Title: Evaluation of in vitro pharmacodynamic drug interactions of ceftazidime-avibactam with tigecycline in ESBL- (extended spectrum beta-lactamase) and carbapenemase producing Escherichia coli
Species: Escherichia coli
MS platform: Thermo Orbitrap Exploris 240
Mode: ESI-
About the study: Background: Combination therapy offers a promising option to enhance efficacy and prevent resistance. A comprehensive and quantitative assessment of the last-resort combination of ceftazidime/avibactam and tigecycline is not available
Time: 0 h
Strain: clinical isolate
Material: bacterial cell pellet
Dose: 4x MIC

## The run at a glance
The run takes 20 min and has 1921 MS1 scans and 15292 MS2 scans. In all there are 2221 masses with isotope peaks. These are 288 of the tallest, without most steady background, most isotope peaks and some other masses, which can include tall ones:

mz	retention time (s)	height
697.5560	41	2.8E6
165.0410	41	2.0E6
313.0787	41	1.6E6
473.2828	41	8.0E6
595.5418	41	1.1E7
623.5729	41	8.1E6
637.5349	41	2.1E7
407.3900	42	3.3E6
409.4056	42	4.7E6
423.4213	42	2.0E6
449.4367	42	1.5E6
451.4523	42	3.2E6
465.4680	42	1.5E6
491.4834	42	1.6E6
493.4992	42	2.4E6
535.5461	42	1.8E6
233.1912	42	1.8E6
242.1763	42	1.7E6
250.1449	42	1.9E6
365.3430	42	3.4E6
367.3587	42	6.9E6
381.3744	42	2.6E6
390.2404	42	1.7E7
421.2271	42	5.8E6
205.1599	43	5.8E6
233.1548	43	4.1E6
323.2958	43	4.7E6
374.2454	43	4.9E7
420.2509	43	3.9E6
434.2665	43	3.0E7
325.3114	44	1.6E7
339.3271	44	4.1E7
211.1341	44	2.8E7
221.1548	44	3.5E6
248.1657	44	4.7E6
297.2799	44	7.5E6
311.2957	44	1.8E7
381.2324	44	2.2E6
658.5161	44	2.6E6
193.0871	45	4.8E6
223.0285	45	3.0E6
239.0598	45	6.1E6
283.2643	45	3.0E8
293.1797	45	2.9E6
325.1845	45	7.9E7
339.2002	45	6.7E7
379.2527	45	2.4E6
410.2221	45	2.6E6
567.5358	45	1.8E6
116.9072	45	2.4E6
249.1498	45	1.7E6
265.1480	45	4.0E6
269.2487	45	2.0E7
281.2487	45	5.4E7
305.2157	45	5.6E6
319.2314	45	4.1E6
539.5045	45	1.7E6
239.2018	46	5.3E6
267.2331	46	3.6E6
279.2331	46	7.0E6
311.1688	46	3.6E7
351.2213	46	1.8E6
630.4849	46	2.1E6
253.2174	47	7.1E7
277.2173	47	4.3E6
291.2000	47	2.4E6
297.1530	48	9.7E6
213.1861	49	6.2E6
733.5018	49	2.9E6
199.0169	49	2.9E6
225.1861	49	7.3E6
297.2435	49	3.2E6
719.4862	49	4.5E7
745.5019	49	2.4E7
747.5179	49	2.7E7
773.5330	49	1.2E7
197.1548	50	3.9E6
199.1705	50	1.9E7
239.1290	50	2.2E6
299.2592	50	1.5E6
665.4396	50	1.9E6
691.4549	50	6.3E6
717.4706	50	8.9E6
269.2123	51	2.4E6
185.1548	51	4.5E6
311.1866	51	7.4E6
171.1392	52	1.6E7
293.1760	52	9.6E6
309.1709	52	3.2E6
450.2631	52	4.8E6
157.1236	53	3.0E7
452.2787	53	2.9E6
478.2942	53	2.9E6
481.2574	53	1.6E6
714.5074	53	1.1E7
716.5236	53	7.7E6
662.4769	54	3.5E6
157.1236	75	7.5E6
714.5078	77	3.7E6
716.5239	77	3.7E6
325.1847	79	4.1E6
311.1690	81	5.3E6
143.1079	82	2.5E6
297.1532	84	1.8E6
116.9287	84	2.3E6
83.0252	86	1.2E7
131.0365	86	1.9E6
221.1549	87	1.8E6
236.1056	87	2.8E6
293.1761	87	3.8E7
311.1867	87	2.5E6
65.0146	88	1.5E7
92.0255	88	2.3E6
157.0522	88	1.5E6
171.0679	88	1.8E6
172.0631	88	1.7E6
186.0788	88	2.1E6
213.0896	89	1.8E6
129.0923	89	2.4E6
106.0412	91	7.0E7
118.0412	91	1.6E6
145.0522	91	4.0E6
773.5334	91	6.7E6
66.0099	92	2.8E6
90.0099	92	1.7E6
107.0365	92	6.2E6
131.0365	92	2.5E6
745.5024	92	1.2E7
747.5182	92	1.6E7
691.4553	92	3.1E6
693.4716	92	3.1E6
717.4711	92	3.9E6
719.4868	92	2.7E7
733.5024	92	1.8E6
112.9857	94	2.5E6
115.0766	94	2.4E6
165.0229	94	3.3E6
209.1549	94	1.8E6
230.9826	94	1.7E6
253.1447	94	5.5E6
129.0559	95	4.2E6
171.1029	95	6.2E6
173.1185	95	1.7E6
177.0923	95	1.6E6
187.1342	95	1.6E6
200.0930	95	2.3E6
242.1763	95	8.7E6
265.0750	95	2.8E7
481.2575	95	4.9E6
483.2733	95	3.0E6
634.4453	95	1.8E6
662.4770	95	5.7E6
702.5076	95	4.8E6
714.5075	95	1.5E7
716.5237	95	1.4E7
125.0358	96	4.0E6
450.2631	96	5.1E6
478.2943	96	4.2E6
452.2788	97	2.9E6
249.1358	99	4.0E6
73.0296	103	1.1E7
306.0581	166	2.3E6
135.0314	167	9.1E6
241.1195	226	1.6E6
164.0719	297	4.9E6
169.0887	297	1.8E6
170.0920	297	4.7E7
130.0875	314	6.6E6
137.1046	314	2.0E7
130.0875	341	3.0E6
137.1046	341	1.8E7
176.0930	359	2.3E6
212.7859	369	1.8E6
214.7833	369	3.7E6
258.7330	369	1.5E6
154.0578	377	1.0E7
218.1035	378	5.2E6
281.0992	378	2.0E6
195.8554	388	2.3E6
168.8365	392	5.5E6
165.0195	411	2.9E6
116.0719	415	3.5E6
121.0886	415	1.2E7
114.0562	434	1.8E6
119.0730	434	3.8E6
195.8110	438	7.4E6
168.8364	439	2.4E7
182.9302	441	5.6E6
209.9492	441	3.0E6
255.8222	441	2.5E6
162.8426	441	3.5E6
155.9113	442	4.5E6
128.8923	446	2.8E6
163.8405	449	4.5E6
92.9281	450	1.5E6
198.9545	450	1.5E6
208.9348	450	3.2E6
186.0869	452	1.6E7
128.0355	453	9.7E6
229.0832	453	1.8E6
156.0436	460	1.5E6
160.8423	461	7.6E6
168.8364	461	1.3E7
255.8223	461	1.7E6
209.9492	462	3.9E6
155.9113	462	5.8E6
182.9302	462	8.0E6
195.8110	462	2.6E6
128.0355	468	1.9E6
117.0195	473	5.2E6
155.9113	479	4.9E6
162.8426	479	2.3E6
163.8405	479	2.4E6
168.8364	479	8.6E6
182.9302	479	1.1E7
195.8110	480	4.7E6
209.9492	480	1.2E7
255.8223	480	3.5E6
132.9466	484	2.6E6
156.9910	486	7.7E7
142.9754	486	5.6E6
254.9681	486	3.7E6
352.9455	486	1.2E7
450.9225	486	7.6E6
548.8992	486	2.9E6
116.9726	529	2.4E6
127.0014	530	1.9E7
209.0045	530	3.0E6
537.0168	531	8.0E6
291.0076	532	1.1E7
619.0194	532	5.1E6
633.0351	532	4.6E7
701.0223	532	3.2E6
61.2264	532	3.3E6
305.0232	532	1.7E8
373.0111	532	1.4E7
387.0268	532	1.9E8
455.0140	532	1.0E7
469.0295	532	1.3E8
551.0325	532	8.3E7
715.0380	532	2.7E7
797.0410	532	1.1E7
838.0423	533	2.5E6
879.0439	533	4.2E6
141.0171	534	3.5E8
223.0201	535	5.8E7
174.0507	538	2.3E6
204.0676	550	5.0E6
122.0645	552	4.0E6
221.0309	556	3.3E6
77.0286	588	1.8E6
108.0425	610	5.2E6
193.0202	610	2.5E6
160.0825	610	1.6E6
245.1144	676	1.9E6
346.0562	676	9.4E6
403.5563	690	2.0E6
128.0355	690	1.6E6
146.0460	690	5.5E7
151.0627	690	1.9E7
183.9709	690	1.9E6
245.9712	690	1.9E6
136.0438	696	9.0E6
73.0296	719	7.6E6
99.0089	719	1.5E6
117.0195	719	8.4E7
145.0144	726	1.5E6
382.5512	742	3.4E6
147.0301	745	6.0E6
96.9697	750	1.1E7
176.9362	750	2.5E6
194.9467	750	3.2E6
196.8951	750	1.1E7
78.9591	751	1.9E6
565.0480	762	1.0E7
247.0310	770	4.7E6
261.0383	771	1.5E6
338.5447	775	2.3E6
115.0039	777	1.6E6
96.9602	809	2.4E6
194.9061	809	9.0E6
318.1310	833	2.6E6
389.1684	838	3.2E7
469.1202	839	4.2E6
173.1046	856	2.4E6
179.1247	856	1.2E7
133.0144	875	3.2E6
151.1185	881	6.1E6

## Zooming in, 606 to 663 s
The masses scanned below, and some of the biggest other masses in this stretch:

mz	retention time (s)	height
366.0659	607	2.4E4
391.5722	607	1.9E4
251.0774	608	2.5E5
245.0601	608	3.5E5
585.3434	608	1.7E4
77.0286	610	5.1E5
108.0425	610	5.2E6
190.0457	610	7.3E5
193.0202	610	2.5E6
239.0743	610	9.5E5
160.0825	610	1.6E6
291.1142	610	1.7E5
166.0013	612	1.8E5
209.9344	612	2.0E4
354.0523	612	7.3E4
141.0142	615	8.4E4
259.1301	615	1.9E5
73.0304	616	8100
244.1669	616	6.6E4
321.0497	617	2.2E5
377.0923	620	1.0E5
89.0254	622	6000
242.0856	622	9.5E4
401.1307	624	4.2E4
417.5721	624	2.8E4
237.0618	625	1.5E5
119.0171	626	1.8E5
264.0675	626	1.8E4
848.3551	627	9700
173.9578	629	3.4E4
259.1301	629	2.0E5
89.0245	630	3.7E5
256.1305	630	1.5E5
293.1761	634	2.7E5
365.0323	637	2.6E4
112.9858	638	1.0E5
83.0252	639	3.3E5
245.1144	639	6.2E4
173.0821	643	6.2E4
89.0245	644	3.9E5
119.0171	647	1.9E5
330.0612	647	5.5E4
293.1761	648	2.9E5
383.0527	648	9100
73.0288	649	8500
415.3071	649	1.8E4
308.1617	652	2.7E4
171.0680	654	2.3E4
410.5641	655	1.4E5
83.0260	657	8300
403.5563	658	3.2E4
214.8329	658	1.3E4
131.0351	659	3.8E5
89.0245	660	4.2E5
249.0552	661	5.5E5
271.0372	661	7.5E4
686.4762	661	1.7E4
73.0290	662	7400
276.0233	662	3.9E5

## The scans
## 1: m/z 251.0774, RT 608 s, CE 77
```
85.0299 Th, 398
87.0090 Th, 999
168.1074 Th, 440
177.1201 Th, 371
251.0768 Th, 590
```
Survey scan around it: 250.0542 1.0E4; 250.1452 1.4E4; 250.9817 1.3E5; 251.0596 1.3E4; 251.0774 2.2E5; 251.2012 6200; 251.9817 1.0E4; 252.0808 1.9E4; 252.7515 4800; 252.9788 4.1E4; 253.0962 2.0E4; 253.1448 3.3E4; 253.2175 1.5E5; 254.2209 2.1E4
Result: Composition C9H15O8-; not identified further. Confidence 0.98.
Structure candidates for C9H16O8 [M-H]-, most likely first:
  2,3,4,6,7-pentahydroxy-8-oxononanoic acid, CC(=O)C(O)C(O)CC(O)C(O)C(O)C(=O)O 0.07
  COCC(O)C1OC(O)(C(=O)O)CC(O)C1O 0.06
  CC(O)C(O)C1OC(O)(C(=O)O)CC(O)C1O (in silico) 0.03
  not listed 0.84
Fragment ions:
  251.0768: C9H15O8- precursor
  87.0090: C3H3O3-
  85.0299: C4H5O2-

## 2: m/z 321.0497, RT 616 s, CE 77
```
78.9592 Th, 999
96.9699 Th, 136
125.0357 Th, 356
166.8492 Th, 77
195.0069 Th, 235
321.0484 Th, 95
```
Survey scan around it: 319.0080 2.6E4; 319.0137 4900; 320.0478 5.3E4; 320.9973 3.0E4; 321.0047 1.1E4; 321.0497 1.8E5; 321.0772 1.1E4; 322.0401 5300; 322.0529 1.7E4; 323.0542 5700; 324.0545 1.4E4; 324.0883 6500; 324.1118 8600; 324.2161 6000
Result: Composition C10H14N2O8P-; not identified further. Confidence 1.00. Class: Pyrimidine nucleotides.
Fragment ions:
  321.0484: C10H14N2O8P- precursor
  195.0069: C5H8O6P-
  125.0357: C5H5N2O2-
  96.9699: H2O4P-
  78.9592: O3P-

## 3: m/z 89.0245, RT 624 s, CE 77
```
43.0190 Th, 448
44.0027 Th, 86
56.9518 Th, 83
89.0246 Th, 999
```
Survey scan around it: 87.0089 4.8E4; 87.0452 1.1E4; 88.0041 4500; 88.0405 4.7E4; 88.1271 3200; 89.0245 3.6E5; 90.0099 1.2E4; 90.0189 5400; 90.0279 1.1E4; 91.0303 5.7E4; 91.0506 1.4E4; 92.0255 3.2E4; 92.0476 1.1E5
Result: Composition C3H5O3-; not identified further. Confidence 1.00.
Fragment ions:
  89.0246: C3H5O3- precursor
  43.0190: C2H3O-

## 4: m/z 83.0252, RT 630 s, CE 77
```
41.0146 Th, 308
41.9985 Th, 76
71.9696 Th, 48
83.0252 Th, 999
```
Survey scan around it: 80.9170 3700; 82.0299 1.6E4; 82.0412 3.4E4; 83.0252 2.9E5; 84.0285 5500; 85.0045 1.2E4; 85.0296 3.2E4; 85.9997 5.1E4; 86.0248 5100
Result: Composition C3H3N2O-; not identified further. Confidence 1.00.
Structure candidates for C3H4N2O [M-H]-, most likely first:
  1,3-Dihydroimidazol-2-one, O=c1[nH]cc[nH]1 0.28
  Cyanoacetamide, N#CCC(N)=O 0.05
  4H-1,3-oxazol-5-imine, N=C1CN=CO1 0.04
  not listed 0.63
Fragment ions:
  83.0252: C3H3N2O- precursor
  41.9985: CNO-

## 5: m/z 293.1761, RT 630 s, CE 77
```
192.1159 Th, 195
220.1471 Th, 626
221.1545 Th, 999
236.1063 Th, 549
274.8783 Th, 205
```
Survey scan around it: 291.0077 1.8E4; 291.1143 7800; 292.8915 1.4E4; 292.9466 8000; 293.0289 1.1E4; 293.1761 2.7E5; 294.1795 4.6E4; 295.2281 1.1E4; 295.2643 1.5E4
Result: Precursor ion composition C17H25O4-; no structure assigned.
Fragment ions:
  236.1063: C13H16O4-•
  221.1545: C14H21O2-
  220.1471: C14H20O2-•
  192.1159: C12H16O2-•

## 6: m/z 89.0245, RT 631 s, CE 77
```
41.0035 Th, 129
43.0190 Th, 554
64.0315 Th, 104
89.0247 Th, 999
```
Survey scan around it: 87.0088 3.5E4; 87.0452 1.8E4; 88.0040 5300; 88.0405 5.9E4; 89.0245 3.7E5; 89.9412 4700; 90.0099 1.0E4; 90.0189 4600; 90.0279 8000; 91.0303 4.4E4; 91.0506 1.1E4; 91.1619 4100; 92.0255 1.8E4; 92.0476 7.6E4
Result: Composition C3H5O3-; not identified further. Confidence 1.00.
Fragment ions:
  89.0247: C3H5O3- precursor
  43.0190: C2H3O-
  41.0035: C2HO-

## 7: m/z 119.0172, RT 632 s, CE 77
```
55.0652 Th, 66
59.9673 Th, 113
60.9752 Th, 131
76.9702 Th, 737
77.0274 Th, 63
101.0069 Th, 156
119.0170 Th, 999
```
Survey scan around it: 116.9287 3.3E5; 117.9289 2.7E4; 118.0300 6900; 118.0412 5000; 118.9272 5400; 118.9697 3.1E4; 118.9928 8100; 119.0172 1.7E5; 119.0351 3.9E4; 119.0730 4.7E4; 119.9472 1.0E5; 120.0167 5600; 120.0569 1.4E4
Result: Tentative composition C4H7O2S-. Confidence 0.51. Class: Sulfonyls.
Fragment ions:
  119.0170: C4H7O2S- precursor
  101.0069: C4H5OS-
  76.9702: CHO2S-
  60.9752: CHOS-

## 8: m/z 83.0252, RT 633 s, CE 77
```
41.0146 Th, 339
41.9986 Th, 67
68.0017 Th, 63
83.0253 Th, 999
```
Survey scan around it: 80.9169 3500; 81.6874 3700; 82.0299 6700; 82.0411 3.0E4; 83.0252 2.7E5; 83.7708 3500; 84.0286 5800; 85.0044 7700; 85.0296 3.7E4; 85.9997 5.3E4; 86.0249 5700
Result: Ion C3H3N2O-, likely [M-H]- of C3H4N2O; structure open. Confidence 0.99.
Structure candidates for C3H4N2O [M-H]-, most likely first:
  N-cyanoacetamide, CC(=O)NC#N 0.37
  not listed 0.63
Fragment ions:
  83.0253: C3H3N2O- precursor
  68.0017: C2N2O-•
  41.9986: CNO-

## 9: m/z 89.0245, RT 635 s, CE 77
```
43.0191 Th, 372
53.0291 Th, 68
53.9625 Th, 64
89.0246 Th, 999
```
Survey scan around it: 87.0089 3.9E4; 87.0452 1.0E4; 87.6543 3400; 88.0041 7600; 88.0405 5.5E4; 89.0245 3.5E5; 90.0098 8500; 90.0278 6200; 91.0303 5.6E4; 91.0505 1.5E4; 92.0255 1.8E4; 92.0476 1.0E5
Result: Composition C3H5O3-; not identified further. Confidence 1.00.
Fragment ions:
  89.0246: C3H5O3- precursor
  43.0191: C2H3O-

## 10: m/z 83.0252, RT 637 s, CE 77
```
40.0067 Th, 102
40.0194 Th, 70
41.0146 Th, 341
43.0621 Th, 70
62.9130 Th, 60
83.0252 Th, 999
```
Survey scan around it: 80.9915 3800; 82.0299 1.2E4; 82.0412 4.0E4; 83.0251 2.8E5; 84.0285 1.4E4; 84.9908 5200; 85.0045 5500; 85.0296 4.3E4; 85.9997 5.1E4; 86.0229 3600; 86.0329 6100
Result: Ion C3H3N2O-, likely [M-H]- of C3H4N2O; structure open. Confidence 0.93.
Fragment ions:
  83.0252: C3H3N2O- precursor
  40.0194: C2H2N-

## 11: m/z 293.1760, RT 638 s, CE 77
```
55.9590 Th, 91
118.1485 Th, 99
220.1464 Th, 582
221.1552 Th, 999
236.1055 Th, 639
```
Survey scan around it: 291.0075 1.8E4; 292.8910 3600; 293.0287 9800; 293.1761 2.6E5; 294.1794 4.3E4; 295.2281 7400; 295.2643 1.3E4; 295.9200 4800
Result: Composition C17H25O4-; not identified further. Confidence 1.00. Class: Prenol lipids.
Fragment ions:
  236.1055: C13H16O4-•
  221.1552: C14H21O2-
  220.1464: C14H20O2-•

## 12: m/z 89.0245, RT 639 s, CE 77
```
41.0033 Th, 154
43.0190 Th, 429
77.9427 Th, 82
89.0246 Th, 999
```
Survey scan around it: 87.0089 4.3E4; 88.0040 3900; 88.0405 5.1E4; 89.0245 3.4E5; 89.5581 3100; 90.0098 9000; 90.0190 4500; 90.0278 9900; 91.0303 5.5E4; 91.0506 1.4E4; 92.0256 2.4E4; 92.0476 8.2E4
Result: Composition C3H5O3-; not identified further. Confidence 1.00.
Fragment ions:
  89.0246: C3H5O3- precursor
  43.0190: C2H3O-
  41.0033: C2HO-

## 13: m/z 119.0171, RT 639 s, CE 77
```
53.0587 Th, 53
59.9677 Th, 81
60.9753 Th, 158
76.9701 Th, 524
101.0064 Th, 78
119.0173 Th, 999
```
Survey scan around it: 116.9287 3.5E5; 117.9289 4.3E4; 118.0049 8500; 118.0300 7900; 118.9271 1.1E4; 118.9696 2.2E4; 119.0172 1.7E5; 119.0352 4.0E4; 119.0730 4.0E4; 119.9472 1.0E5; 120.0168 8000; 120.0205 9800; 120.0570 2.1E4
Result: Tentative composition C4H7O2S-. Confidence 0.51. Class: Sulfonyls.
Fragment ions:
  119.0173: C4H7O2S- precursor
  101.0064: C4H5OS-
  76.9701: CHO2S-
  60.9753: CHOS-

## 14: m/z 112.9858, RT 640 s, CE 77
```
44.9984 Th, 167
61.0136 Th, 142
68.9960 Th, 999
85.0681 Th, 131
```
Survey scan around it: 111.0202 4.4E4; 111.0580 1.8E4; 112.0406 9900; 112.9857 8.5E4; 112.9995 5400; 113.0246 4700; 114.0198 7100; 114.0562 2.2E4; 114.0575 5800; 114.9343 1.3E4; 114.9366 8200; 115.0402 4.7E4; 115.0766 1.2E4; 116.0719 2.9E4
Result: Ion C2F3O2-, likely [M-H]- of C2HF3O2; structure open. Confidence 0.92. Class: Carboxylic acids and derivatives.
Structure candidates for C2HF3O2 [M-H]-, most likely first:
  Trifluoroacetic acid, O=C(O)C(F)(F)F 0.49
  2,2-difluoro-2-hydroxyacetyl fluoride, O=C(F)C(O)(F)F 0.11
  3,3,4-trifluorodioxetane, FC1OOC1(F)F 0.05
  not listed 0.35
Fragment ions:
  68.9960: CF3-

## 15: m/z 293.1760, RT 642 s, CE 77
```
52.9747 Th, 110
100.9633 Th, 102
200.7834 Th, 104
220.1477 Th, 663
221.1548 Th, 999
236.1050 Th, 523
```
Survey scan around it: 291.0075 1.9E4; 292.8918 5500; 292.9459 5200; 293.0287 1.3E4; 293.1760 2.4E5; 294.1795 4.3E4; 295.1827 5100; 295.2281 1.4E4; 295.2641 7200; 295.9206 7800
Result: Precursor ion composition C17H25O4-; no structure assigned.
Fragment ions:
  236.1050: C13H16O4-•
  221.1548: C14H21O2-
  220.1477: C14H20O2-•

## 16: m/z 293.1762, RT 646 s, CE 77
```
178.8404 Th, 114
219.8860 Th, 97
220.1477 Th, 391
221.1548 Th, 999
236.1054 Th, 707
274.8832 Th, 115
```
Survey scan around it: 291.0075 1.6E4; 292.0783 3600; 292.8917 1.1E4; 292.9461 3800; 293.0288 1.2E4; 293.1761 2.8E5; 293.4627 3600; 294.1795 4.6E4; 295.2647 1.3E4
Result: The ion is best explained as C17H25O4-.
Fragment ions:
  236.1054: C13H16O4-•
  221.1548: C14H21O2-
  220.1477: C14H20O2-•

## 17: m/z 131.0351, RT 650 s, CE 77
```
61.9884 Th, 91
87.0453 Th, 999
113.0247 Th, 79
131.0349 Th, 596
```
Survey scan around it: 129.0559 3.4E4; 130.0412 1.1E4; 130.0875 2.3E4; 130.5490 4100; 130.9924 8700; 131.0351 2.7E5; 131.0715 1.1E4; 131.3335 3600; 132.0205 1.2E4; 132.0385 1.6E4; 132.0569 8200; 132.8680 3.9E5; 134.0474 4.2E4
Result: Composition C5H7O4-; not identified further. Confidence 1.00. Class: Fatty Acyls.
Fragment ions:
  131.0349: C5H7O4- precursor
  113.0247: C5H5O3-
  87.0453: C4H7O2-

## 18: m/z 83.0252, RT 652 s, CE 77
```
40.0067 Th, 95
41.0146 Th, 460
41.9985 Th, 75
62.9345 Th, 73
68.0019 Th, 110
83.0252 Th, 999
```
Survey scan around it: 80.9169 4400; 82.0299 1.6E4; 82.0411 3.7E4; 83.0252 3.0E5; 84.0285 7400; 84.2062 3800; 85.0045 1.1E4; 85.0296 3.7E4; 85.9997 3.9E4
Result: Ion C3H3N2O-, likely [M-H]- of C3H4N2O; structure open. Confidence 0.97.
Structure candidates for C3H4N2O [M-H]-, most likely first:
  N-cyanoacetamide, CC(=O)NC#N 0.43
  not listed 0.57
Fragment ions:
  83.0252: C3H3N2O- precursor
  68.0019: C2N2O-•
  41.9985: CNO-

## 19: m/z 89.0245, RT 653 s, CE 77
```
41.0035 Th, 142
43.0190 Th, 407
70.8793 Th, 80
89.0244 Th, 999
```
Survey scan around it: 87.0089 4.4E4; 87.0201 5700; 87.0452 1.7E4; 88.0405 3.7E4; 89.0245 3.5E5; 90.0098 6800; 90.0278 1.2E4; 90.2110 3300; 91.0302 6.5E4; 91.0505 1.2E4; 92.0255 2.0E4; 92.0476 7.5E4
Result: Composition C3H5O3-; not identified further. Confidence 1.00.
Fragment ions:
  89.0244: C3H5O3- precursor
  43.0190: C2H3O-
  41.0035: C2HO-

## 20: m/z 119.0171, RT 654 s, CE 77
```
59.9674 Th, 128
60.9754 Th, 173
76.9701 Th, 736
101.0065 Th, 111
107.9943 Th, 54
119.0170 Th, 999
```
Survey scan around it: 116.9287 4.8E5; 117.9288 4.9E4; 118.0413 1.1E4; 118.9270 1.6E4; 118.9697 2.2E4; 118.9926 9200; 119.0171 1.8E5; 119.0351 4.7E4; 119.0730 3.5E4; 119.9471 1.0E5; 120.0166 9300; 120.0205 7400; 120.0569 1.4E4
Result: Tentative composition C4H7O2S-. Confidence 0.51. Class: Sulfonyls.
Fragment ions:
  119.0170: C4H7O2S- precursor
  101.0065: C4H5OS-
  76.9701: CHO2S-
  60.9754: CHOS-

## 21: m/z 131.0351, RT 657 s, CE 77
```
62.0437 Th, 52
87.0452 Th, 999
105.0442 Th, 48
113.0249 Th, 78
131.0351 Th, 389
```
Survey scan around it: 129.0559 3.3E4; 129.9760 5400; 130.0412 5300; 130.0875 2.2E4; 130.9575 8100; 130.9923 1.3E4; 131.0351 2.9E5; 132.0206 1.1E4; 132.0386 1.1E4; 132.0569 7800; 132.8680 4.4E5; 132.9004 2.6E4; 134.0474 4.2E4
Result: Composition C5H7O4-; not identified further. Confidence 1.00.
Fragment ions:
  131.0351: C5H7O4- precursor
  113.0249: C5H5O3-
  87.0452: C4H7O2-

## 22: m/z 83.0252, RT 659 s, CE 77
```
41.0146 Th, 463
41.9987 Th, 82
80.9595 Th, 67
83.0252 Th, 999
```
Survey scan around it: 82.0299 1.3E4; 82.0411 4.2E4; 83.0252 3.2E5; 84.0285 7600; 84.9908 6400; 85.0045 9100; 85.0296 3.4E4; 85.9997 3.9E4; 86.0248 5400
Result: Composition C3H3N2O-; not identified further. Confidence 1.00.
Structure candidates for C3H4N2O [M-H]-, most likely first:
  1,3-Dihydroimidazol-2-one, O=c1[nH]cc[nH]1 0.28
  4H-1,3-oxazol-5-imine, N=C1CN=CO1 0.04
  Cyanoacetamide, N#CCC(N)=O 0.03
  not listed 0.65
Fragment ions:
  83.0252: C3H3N2O- precursor
  41.9987: CNO-

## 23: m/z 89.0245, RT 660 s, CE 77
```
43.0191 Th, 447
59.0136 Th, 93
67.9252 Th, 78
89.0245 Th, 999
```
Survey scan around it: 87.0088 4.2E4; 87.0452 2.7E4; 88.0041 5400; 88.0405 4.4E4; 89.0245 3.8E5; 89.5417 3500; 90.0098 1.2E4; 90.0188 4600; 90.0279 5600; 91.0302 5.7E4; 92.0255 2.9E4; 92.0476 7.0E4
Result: Composition C3H5O3-; not identified further. Confidence 1.00.
Fragment ions:
  89.0245: C3H5O3- precursor
  59.0136: C2H3O2-
  43.0191: C2H3O-

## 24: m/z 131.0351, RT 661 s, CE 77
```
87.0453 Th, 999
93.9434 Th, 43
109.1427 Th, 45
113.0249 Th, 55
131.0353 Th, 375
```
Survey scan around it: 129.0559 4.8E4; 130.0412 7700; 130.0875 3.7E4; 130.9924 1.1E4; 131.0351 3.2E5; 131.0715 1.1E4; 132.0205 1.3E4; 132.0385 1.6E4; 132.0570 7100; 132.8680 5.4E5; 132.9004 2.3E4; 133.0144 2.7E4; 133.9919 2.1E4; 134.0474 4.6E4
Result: Composition C5H7O4-; not identified further. Confidence 1.00.
Fragment ions:
  131.0353: C5H7O4- precursor
  113.0249: C5H5O3-
  87.0453: C4H7O2-

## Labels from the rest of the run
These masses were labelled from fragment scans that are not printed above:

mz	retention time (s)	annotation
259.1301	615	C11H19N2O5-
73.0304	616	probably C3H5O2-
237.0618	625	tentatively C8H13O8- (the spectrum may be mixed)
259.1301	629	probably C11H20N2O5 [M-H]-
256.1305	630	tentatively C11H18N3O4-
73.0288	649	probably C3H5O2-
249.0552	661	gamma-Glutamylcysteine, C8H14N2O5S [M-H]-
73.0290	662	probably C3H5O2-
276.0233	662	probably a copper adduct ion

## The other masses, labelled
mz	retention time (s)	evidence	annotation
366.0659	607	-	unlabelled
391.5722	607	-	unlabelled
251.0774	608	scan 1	C9H15O8-
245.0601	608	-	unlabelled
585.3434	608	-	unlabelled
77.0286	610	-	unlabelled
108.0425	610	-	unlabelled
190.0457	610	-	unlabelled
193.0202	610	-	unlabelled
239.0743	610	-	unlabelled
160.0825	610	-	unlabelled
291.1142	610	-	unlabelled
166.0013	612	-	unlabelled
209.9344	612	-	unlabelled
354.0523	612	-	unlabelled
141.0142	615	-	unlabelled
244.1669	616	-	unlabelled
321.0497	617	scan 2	C10H14N2O8P-
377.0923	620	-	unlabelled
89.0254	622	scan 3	C3H5O3-
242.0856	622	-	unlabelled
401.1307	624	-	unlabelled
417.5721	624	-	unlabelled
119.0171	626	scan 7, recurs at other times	tentatively C4H7O2S- (perhaps background, or a peak's tail)
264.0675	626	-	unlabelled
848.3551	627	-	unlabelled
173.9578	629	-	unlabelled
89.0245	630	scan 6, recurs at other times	C3H5O3- (perhaps background, or a peak's tail)
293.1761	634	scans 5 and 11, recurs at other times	C17H25O4- (perhaps background, or a peak's tail)
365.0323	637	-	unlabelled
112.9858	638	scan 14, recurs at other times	probably C2HF3O2 [M-H]- (perhaps background, or a peak's tail)
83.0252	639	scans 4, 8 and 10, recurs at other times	probably C3H4N2O [M-H]- (perhaps background, or a peak's tail)
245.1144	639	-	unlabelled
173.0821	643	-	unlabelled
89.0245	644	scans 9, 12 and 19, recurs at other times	C3H5O3- (perhaps background, or a peak's tail)
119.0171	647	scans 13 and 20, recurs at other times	tentatively C4H7O2S- (perhaps background, or a peak's tail)
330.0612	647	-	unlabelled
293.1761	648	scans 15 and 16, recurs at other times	C17H25O4- (perhaps background, or a peak's tail)
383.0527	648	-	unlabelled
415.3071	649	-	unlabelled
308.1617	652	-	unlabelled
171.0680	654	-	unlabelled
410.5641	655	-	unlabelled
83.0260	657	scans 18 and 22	probably C3H4N2O [M-H]-
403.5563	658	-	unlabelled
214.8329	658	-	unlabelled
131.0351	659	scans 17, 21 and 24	C5H7O4-
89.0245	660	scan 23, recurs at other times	C3H5O3- (perhaps background, or a peak's tail)
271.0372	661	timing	probably [M+Na-2H]- of the molecule that gives 249.0552 (gamma-Glutamylcysteine)
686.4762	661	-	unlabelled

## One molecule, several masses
- At 661 s, 2 masses probably come from one molecule, gamma-Glutamylcysteine (C8H14N2O5S): 249.0552 [M-H]- and 271.0372 [M+Na-2H]-.